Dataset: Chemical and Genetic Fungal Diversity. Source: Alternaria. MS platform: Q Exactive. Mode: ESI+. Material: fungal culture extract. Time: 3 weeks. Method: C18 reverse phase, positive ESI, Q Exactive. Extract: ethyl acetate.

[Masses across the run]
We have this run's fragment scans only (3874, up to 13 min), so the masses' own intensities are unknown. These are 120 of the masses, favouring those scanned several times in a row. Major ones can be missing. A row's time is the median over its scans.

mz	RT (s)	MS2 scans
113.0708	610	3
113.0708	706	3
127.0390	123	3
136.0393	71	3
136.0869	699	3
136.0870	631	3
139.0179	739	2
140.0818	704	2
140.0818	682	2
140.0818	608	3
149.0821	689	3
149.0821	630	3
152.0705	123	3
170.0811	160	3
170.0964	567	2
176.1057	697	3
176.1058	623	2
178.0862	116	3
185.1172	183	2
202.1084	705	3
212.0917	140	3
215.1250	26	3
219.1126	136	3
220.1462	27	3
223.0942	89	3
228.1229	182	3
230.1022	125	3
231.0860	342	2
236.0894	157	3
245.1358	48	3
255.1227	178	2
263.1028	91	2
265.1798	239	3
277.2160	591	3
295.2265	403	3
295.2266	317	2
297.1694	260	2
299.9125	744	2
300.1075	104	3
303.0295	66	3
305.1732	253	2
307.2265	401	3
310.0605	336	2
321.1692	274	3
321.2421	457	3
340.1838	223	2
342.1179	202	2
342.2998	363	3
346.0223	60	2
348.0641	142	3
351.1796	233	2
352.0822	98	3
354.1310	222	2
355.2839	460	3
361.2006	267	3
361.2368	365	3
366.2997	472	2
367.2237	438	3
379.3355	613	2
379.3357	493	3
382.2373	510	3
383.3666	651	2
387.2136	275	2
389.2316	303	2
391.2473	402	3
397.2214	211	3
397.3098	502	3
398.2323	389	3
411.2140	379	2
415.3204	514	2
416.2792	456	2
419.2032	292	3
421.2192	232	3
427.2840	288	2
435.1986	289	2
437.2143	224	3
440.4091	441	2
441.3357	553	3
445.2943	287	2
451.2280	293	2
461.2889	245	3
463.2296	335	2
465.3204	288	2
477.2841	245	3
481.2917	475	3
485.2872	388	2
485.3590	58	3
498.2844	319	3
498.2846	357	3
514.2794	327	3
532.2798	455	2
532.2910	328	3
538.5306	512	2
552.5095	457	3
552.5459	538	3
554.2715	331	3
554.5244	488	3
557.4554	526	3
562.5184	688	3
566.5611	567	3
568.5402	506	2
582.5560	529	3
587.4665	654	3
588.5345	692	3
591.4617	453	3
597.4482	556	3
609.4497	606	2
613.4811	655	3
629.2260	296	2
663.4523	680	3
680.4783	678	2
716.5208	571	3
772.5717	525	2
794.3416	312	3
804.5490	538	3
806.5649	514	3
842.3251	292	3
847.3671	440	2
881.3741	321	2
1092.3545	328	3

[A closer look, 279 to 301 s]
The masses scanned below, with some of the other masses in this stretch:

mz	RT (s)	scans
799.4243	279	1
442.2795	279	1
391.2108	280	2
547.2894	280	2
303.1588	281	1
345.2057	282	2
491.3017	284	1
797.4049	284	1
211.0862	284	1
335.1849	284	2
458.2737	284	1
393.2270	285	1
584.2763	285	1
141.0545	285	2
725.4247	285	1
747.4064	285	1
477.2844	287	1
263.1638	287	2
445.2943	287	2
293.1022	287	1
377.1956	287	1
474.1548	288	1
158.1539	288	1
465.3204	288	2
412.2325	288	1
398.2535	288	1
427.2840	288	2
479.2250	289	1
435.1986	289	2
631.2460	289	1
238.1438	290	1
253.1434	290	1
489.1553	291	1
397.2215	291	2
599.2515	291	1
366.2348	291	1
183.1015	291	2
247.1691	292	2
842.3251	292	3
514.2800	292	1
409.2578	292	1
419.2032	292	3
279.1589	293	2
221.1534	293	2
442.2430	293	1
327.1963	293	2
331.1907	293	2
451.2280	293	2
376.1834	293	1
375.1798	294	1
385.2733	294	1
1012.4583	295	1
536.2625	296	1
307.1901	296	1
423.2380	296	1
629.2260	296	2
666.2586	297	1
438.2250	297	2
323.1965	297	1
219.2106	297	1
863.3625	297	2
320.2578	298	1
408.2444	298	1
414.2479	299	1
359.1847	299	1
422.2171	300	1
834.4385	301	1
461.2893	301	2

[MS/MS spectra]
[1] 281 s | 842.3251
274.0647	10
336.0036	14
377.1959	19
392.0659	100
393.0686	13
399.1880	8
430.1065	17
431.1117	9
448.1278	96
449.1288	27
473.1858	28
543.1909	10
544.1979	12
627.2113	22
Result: Unknown.

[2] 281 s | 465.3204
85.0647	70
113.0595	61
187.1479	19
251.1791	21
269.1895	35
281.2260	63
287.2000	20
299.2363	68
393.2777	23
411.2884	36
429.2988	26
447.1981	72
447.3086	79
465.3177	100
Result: Precursor loses 2 H2O to 429.2988, 3 H2O to 411.2884. Small ions: 113.0595 C6H9O2+, 85.0647 C5H9O+.

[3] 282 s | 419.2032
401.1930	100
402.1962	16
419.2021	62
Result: Likely formula C21H32O7 ([M+Na]+, ion C21H32NaO7+). Confidence 0.84.
Peaks: 419.2021 = C21H32NaO7+ precursor; 401.1930 = C21H30NaO6+ loss of H2O

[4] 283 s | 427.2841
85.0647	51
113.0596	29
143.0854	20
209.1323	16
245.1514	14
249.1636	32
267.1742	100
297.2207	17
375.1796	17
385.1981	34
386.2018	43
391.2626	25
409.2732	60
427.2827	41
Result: Composition C27H39O4+; not identified further. Confidence 0.99. Likely class: Steroids and steroid derivatives.
Peaks: 427.2827 = C27H39O4+ precursor; 409.2732 = C27H37O3+ loss of H2O; 391.2626 = C27H35O2+ loss of 2 H2O; 297.2207 = C21H29O+; 267.1742 = C19H23O+; 249.1636 = C19H21+; 209.1323 = C16H17+; 143.0854 = C11H11+; 113.0596 = C6H9O2+; 85.0647 = C5H9O+

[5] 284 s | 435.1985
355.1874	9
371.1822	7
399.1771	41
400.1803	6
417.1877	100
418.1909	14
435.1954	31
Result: Likely formula C21H32O8 ([M+Na]+, ion C21H32NaO8+). Confidence 0.96.
Peaks: 435.1954 = C21H32NaO8+ precursor; 417.1877 = C21H30NaO7+ loss of H2O; 371.1822 = C20H28NaO5+ loss of CH2O2 + H2O; 355.1874 = C20H28NaO4+ loss of CH4O4

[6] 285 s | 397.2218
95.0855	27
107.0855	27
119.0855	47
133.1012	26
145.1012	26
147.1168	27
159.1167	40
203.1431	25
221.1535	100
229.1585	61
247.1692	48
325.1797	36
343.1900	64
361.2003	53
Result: Appears at about the same time as scan 3, and together they fit one molecule, C21H32O7, as [M+Na]+ there and [M+H]+ here. So this ion is probably C21H33O7+.
Peaks: 361.2003 = C21H29O5+ loss of 2 H2O; 343.1900 = C21H27O4+ loss of 3 H2O; 325.1797 = C21H25O3+; 247.1692 = C16H23O2+; 229.1585 = C16H21O+; 221.1535 = C14H21O2+; 203.1431 = C14H19O+; 159.1167 = C12H15+; 147.1168 = C11H15+; 145.1012 = C11H13+; 119.0855 = C9H11+; 107.0855 = C8H11+; 95.0855 = C7H11+

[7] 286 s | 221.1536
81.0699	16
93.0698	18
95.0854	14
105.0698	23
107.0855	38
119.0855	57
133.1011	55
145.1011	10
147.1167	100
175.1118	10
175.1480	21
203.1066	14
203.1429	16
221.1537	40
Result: Composition C14H21O2+; not identified further. Confidence 1.00.
Peaks: 221.1537 = C14H21O2+ precursor; 203.1429 = C14H19O+ loss of H2O; 175.1480 = C13H19+ loss of CH2O2; 175.1118 = C12H15O+ loss of C2H6O; 147.1167 = C11H15+ loss of C3H6O2; 145.1011 = C11H13+ loss of C3H8O2; 119.0855 = C9H11+; 107.0855 = C8H11+; 105.0698 = C8H9+; 95.0854 = C7H11+; 93.0698 = C7H9+; 81.0699 = C6H9+

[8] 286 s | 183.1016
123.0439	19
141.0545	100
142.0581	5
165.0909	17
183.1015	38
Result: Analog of 2-Methyl-5-(prop-1-en-2-yl)cyclohex-3-enone (C=C(C)C1C=CC(C)C(=O)C1); mass difference +31.9898, +O2. Formula C10H14O3, [M+H]+. Suggests two more oxygens. Treat the relationship as a lead only.
Peaks: 183.1015 = C10H15O3+ precursor; 165.0909 = C10H13O2+ loss of H2O; 141.0545 = C7H9O3+ loss of C3H6; 123.0439 = C7H7O2+ loss of C3H8O

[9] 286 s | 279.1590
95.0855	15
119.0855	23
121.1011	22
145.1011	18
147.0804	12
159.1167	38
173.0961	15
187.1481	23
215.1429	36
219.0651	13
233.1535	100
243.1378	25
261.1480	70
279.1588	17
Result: Likely formula C16H22O4 ([M+H]+, ion C16H23O4+). Confidence 0.80.
Peaks: 279.1588 = C16H23O4+ precursor; 261.1480 = C16H21O3+ loss of H2O; 243.1378 = C16H19O2+ loss of 2 H2O; 233.1535 = C15H21O2+ loss of CH2O2; 215.1429 = C15H19O+ loss of CH2O2 + H2O; 187.1481 = C14H19+ loss of C2H4O4; 173.0961 = C12H13O+; 159.1167 = C12H15+; 147.0804 = C10H11O+; 145.1011 = C11H13+; 119.0855 = C9H11+; 95.0855 = C7H11+

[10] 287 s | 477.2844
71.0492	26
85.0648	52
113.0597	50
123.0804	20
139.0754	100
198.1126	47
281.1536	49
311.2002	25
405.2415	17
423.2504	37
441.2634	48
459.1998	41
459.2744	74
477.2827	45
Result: Composition C27H41O7+; not identified further. Confidence 0.97.
Peaks: 477.2827 = C27H41O7+ precursor; 459.2744 = C27H39O6+ loss of H2O; 441.2634 = C27H37O5+ loss of 2 H2O; 405.2415 = C27H33O3+; 311.2002 = C21H27O2+; 139.0754 = C8H11O2+; 123.0804 = C8H11O+; 113.0597 = C6H9O2+; 85.0648 = C5H9O+; 71.0492 = C4H7O+

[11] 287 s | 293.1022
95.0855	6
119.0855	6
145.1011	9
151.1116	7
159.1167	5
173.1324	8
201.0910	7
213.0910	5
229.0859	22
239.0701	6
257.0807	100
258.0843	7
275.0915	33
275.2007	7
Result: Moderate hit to Altenuene, COc1cc(O)c2c(c1)C1=CC(O)C(O)CC1(C)OC2=O; C15H16O6 as [M+H]+. The formula is firmer than the structure. Class: Benzopyrans.
Peaks: 275.0915 = C15H15O5+ loss of H2O; 257.0807 = C15H13O4+ loss of 2 H2O; 239.0701 = C15H11O3+ loss of 3 H2O; 229.0859 = C14H13O3+ loss of CH2O2 + H2O; 213.0910 = C14H13O2+ loss of CH4O4; 201.0910 = C13H13O2+ loss of C2H4O4

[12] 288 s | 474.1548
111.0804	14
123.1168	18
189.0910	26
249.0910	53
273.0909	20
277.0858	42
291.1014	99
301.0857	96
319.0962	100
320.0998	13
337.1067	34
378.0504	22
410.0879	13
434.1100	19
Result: Tentative formulas, best first: C27H24NO7+, score 0.56. If right, neutral C27H23NO7, [M+H]+. Assuming C27H24NO7+: fragment formulas: 337.1067 C20H17O5+, 319.0962 C20H15O4+, 301.0857 C20H13O3+, 291.1014 C19H15O3+, 277.0858 C18H13O3+, 273.0909 C19H13O2+, 249.0910 C17H13O2+, 189.0910 C12H13O2+, 123.1168 C9H15+, 111.0804 C7H11O+.

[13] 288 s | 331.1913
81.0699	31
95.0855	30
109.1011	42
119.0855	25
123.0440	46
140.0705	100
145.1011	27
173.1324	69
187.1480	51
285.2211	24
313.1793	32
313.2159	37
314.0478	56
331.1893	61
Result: Small ions: 173.1324 C13H17+, 145.1011 C11H13+, 140.0705 C7H10NO2+, 123.0440 C7H7O2+, 119.0855 C9H11+, 109.1011 C8H13+, 95.0855 C7H11+, 81.0699 C6H9+.

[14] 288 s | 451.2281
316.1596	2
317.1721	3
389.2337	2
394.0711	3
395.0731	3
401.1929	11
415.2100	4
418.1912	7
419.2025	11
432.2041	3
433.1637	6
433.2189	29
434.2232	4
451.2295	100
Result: Tentative composition C22H36NaO8+. This scan alone may not settle the call. Confidence 0.75.
Peaks: 451.2295 = C22H36NaO8+ precursor; 433.2189 = C22H34NaO7+ loss of H2O; 419.2025 = C21H32NaO7+ loss of CH4O; 317.1721 = C17H26NaO4+

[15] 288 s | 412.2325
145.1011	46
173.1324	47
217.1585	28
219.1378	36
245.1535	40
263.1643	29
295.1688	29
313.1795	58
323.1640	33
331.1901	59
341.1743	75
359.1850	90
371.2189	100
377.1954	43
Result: Likely formula C21H30O7 ([M+NH4]+, ion C21H34NO7+). Confidence 0.78.
Peaks: 377.1954 = C21H29O6+ loss of H2O + NH3; 359.1850 = C21H27O5+ loss of 2 H2O + NH3; 341.1743 = C21H25O4+; 331.1901 = C20H27O4+; 323.1640 = C21H23O3+; 313.1795 = C20H25O3+; 295.1688 = C20H23O2+; 263.1643 = C16H23O3+; 245.1535 = C16H21O2+; 219.1378 = C14H19O2+; 217.1585 = C15H21O+; 173.1324 = C13H17+; 145.1011 = C11H13+

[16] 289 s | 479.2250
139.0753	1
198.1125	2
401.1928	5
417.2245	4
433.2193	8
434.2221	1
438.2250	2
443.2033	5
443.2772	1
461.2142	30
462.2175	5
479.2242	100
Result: Likely formula C23H36O9 ([M+Na]+, ion C23H36NaO9+). Confidence 0.92.
Peaks: 479.2242 = C23H36NaO9+ precursor; 461.2142 = C23H34NaO8+ loss of H2O; 433.2193 = C22H34NaO7+ loss of CH2O2; 417.2245 = C22H34NaO6+ loss of CH2O3; 401.1928 = C21H30NaO6+ loss of C2H6O3; 139.0753 = C8H11O2+

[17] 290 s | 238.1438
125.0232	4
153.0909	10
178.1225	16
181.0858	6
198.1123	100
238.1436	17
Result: Composition C13H20NO3+; not identified further. Confidence 1.00.
Peaks: 238.1436 = C13H20NO3+ precursor; 198.1123 = C10H16NO3+ loss of C3H4; 181.0858 = C10H13O3+ loss of C3H7N; 178.1225 = C11H16NO+ loss of C2H4O2; 153.0909 = C9H13O2+ loss of C4H7NO; 125.0232 = C6H5O3+

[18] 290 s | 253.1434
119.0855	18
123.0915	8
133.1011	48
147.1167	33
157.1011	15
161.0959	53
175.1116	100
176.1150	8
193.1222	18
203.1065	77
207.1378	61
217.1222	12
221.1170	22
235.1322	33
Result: Likely formula C14H20O4 ([M+H]+, ion C14H21O4+). Confidence 0.77.
Peaks: 235.1322 = C14H19O3+ loss of H2O; 221.1170 = C13H17O3+ loss of CH4O; 217.1222 = C14H17O2+ loss of 2 H2O; 207.1378 = C13H19O2+ loss of CH2O2; 203.1065 = C13H15O2+; 193.1222 = C12H17O2+ loss of C2H4O2; 175.1116 = C12H15O+ loss of C2H6O3; 161.0959 = C11H13O+ loss of C3H8O3; 157.1011 = C12H13+; 147.1167 = C11H15+; 119.0855 = C9H11+

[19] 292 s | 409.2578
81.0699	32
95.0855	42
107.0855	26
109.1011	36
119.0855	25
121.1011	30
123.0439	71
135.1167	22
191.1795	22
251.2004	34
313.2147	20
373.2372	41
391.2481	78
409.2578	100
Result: Composition C23H37O6+; not identified further. Confidence 0.94.
Peaks: 409.2578 = C23H37O6+ precursor; 391.2481 = C23H35O5+ loss of H2O; 373.2372 = C23H33O4+ loss of 2 H2O; 251.2004 = C16H27O2+; 191.1795 = C14H23+; 135.1167 = C10H15+; 123.0439 = C7H7O2+; 119.0855 = C9H11+; 109.1011 = C8H13+; 107.0855 = C8H11+; 95.0855 = C7H11+; 81.0699 = C6H9+

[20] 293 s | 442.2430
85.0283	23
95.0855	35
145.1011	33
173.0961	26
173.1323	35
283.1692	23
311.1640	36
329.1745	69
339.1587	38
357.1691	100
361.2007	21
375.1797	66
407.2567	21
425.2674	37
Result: Likely formula C22H32O8 ([M+NH4]+, ion C22H36NO8+). Confidence 0.96.
Peaks: 375.1797 = C21H27O6+; 361.2007 = C21H29O5+; 357.1691 = C21H25O5+; 339.1587 = C21H23O4+; 329.1745 = C20H25O4+; 311.1640 = C20H23O3+; 283.1692 = C19H23O2+; 173.1323 = C13H17+; 173.0961 = C12H13O+; 145.1011 = C11H13+; 95.0855 = C7H11+; 85.0283 = C4H5O2+
Possible structures for C22H32O8 [M+NH4]+ (probability): Phoxalone, COC1C(O)C(O)C2OC1(O)CCC(=O)OC(c1ccccc1)C(O)C(C)CC2C: 0.21; something else: 0.79

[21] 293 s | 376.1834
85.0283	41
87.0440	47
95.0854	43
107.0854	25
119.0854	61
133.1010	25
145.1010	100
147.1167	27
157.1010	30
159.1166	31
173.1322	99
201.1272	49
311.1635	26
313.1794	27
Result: Composition C21H27O6+; not identified further. The selected precursor is its M+1 isotope peak. Confidence 0.93.

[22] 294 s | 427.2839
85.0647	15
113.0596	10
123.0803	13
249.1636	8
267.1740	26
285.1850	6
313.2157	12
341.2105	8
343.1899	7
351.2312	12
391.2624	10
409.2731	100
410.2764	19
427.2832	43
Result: Composition C27H39O4+; not identified further. Confidence 1.00.
Peaks: 427.2832 = C27H39O4+ precursor; 409.2731 = C27H37O3+ loss of H2O; 391.2624 = C27H35O2+ loss of 2 H2O; 351.2312 = C24H31O2+ loss of C3H8O2; 343.1899 = C21H27O4+ loss of C6H12; 341.2105 = C22H29O3+ loss of C5H10O; 313.2157 = C21H29O2+; 285.1850 = C19H25O2+; 267.1740 = C19H23O+; 249.1636 = C19H21+; 123.0803 = C8H11O+; 113.0596 = C6H9O2+; 85.0647 = C5H9O+

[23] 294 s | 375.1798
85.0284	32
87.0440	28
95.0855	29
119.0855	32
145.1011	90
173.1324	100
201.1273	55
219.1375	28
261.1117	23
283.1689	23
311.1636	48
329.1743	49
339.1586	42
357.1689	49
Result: Composition C21H27O6+; not identified further. Confidence 1.00.
Peaks: 357.1689 = C21H25O5+ loss of H2O; 339.1586 = C21H23O4+ loss of 2 H2O; 329.1743 = C20H25O4+ loss of CH2O2; 311.1636 = C20H23O3+ loss of CH2O2 + H2O; 283.1689 = C19H23O2+ loss of C2H4O4; 261.1117 = C15H17O4+; 219.1375 = C14H19O2+; 201.1273 = C14H17O+; 173.1324 = C13H17+; 145.1011 = C11H13+; 119.0855 = C9H11+; 95.0855 = C7H11+; 87.0440 = C4H7O2+; 85.0284 = C4H5O2+

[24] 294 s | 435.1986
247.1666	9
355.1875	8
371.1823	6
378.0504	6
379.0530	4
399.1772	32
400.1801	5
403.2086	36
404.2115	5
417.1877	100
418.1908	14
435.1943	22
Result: Likely formula C21H32O8 ([M+Na]+, ion C21H32NaO8+). Confidence 0.95.
Peaks: 435.1943 = C21H32NaO8+ precursor; 417.1877 = C21H30NaO7+ loss of H2O; 371.1823 = C20H28NaO5+ loss of CH2O2 + H2O; 355.1875 = C20H28NaO4+ loss of CH4O4; 247.1666 = C14H24NaO2+

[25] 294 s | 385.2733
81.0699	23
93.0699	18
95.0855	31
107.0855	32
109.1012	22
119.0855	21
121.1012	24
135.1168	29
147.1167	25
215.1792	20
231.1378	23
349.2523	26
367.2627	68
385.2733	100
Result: Composition C25H37O3+; not identified further. Confidence 1.00.
Peaks: 385.2733 = C25H37O3+ precursor; 367.2627 = C25H35O2+ loss of H2O; 349.2523 = C25H33O+ loss of 2 H2O; 231.1378 = C15H19O2+; 215.1792 = C16H23+; 147.1167 = C11H15+; 135.1168 = C10H15+; 119.0855 = C9H11+; 109.1012 = C8H13+; 107.0855 = C8H11+; 95.0855 = C7H11+; 93.0699 = C7H9+; 81.0699 = C6H9+

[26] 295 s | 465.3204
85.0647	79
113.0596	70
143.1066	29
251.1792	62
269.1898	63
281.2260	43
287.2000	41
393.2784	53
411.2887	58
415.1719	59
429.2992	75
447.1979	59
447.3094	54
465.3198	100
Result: Composition C27H45O6+; not identified further. Confidence 0.99.
Peaks: 465.3198 = C27H45O6+ precursor; 447.3094 = C27H43O5+ loss of H2O; 429.2992 = C27H41O4+ loss of 2 H2O; 411.2887 = C27H39O3+ loss of 3 H2O; 393.2784 = C27H37O2+; 287.2000 = C19H27O2+; 251.1792 = C19H23+; 143.1066 = C8H15O2+; 113.0596 = C6H9O2+; 85.0647 = C5H9O+

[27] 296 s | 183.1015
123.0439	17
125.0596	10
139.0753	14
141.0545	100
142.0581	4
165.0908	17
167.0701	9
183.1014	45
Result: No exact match. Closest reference: 2-Methyl-5-(prop-1-en-2-yl)cyclohex-3-enone, C=C(C)C1C=CC(C)C(=O)C1 ([M+H]+ 151.1117), shifted by +31.9898 (+O2). So [M+H]+ of C10H14O3. The scaffold is a hypothesis.
Peaks: 183.1014 = C10H15O3+ precursor; 165.0908 = C10H13O2+ loss of H2O; 141.0545 = C7H9O3+ loss of C3H6; 139.0753 = C8H11O2+ loss of C2H4O; 125.0596 = C7H9O2+ loss of C3H6O; 123.0439 = C7H7O2+ loss of C3H8O

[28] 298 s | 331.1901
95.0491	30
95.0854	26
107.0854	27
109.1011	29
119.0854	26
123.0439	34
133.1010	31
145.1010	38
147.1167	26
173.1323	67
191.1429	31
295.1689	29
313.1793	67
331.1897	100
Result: Composition C20H27O4+; not identified further. Confidence 1.00.
Peaks: 331.1897 = C20H27O4+ precursor; 313.1793 = C20H25O3+ loss of H2O; 295.1689 = C20H23O2+ loss of 2 H2O; 191.1429 = C13H19O+; 173.1323 = C13H17+; 147.1167 = C11H15+; 145.1010 = C11H13+; 123.0439 = C7H7O2+; 119.0854 = C9H11+; 109.1011 = C8H13+; 107.0854 = C8H11+; 95.0854 = C7H11+; 95.0491 = C6H7O+

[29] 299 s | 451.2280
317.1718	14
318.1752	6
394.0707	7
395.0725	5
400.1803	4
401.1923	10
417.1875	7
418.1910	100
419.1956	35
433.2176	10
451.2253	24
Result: Tentative composition C22H36NaO8+. This scan alone may not settle the call. Some main peaks are unassigned, so the spectrum may be mixed.

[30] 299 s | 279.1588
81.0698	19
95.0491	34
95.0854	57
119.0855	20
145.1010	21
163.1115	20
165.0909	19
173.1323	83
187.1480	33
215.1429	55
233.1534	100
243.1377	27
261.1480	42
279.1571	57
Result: Composition C16H23O4+; not identified further. Confidence 1.00.
Peaks: 279.1571 = C16H23O4+ precursor; 261.1480 = C16H21O3+ loss of H2O; 243.1377 = C16H19O2+ loss of 2 H2O; 233.1534 = C15H21O2+ loss of CH2O2; 215.1429 = C15H19O+ loss of CH2O2 + H2O; 187.1480 = C14H19+ loss of C2H4O4; 173.1323 = C13H17+; 165.0909 = C10H13O2+; 163.1115 = C11H15O+; 145.1010 = C11H13+; 119.0855 = C9H11+; 95.0854 = C7H11+; 95.0491 = C6H7O+; 81.0698 = C6H9+

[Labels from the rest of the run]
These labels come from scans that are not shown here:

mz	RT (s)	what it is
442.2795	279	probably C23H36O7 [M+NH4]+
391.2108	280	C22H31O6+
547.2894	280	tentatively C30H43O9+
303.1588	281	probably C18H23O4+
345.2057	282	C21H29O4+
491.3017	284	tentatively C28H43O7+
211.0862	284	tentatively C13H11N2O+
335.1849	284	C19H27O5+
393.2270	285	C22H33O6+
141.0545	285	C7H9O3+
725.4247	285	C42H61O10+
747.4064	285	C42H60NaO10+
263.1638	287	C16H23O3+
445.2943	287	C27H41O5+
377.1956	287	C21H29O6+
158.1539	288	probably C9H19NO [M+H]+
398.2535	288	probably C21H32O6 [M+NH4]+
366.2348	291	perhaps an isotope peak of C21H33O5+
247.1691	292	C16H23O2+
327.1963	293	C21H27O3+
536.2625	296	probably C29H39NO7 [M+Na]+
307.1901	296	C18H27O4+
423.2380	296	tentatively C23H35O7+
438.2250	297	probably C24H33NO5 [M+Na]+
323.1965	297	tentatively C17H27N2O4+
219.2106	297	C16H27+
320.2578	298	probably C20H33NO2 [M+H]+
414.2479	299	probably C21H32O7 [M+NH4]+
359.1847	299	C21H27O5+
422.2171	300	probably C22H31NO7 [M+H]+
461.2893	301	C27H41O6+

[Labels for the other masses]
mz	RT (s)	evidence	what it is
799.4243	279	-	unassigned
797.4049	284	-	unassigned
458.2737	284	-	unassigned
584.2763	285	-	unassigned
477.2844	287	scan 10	C27H41O7+
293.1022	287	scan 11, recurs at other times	tentatively Altenuene or an isomer, C15H16O6 [M+H]+ (perhaps background, or a peak's tail)
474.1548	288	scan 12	unassigned
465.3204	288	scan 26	C27H45O6+
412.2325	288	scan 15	probably C21H30O7 [M+NH4]+
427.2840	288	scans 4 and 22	C27H39O4+
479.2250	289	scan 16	probably C23H36O9 [M+Na]+
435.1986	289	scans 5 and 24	probably C21H32O8 [M+Na]+
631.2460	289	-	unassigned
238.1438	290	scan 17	C13H20NO3+
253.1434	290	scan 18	probably C14H20O4 [M+H]+
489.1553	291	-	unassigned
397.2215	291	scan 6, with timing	probably [M+H]+ of the molecule that gives 419.2032 (C21H32O7)
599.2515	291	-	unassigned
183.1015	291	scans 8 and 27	probably C10H14O3 [M+H]+
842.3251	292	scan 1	unassigned
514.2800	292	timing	probably [M+H]+ of the molecule that gives 536.2625 (C29H39NO7)
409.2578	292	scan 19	C23H37O6+
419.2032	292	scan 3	probably C21H32O7 [M+Na]+
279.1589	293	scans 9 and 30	probably C16H22O4 [M+H]+
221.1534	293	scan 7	C14H21O2+
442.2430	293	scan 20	probably C22H32O8 [M+NH4]+
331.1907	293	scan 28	C20H27O4+
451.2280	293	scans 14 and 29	tentatively C22H36NaO8+
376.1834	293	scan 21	perhaps an isotope peak of C21H27O6+
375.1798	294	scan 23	C21H27O6+
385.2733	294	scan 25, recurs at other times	C25H37O3+ (perhaps background, or a peak's tail)
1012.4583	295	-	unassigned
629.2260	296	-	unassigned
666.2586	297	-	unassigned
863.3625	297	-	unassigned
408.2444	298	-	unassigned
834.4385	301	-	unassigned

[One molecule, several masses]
- At 292 s, 2 masses probably come from one molecule, C21H32O7: 419.2032 [M+Na]+ and 397.2215 [M+H]+.
- At 296 s, 2 masses probably come from one molecule, C29H39NO7: 536.2625 [M+Na]+ and 514.2800 [M+H]+.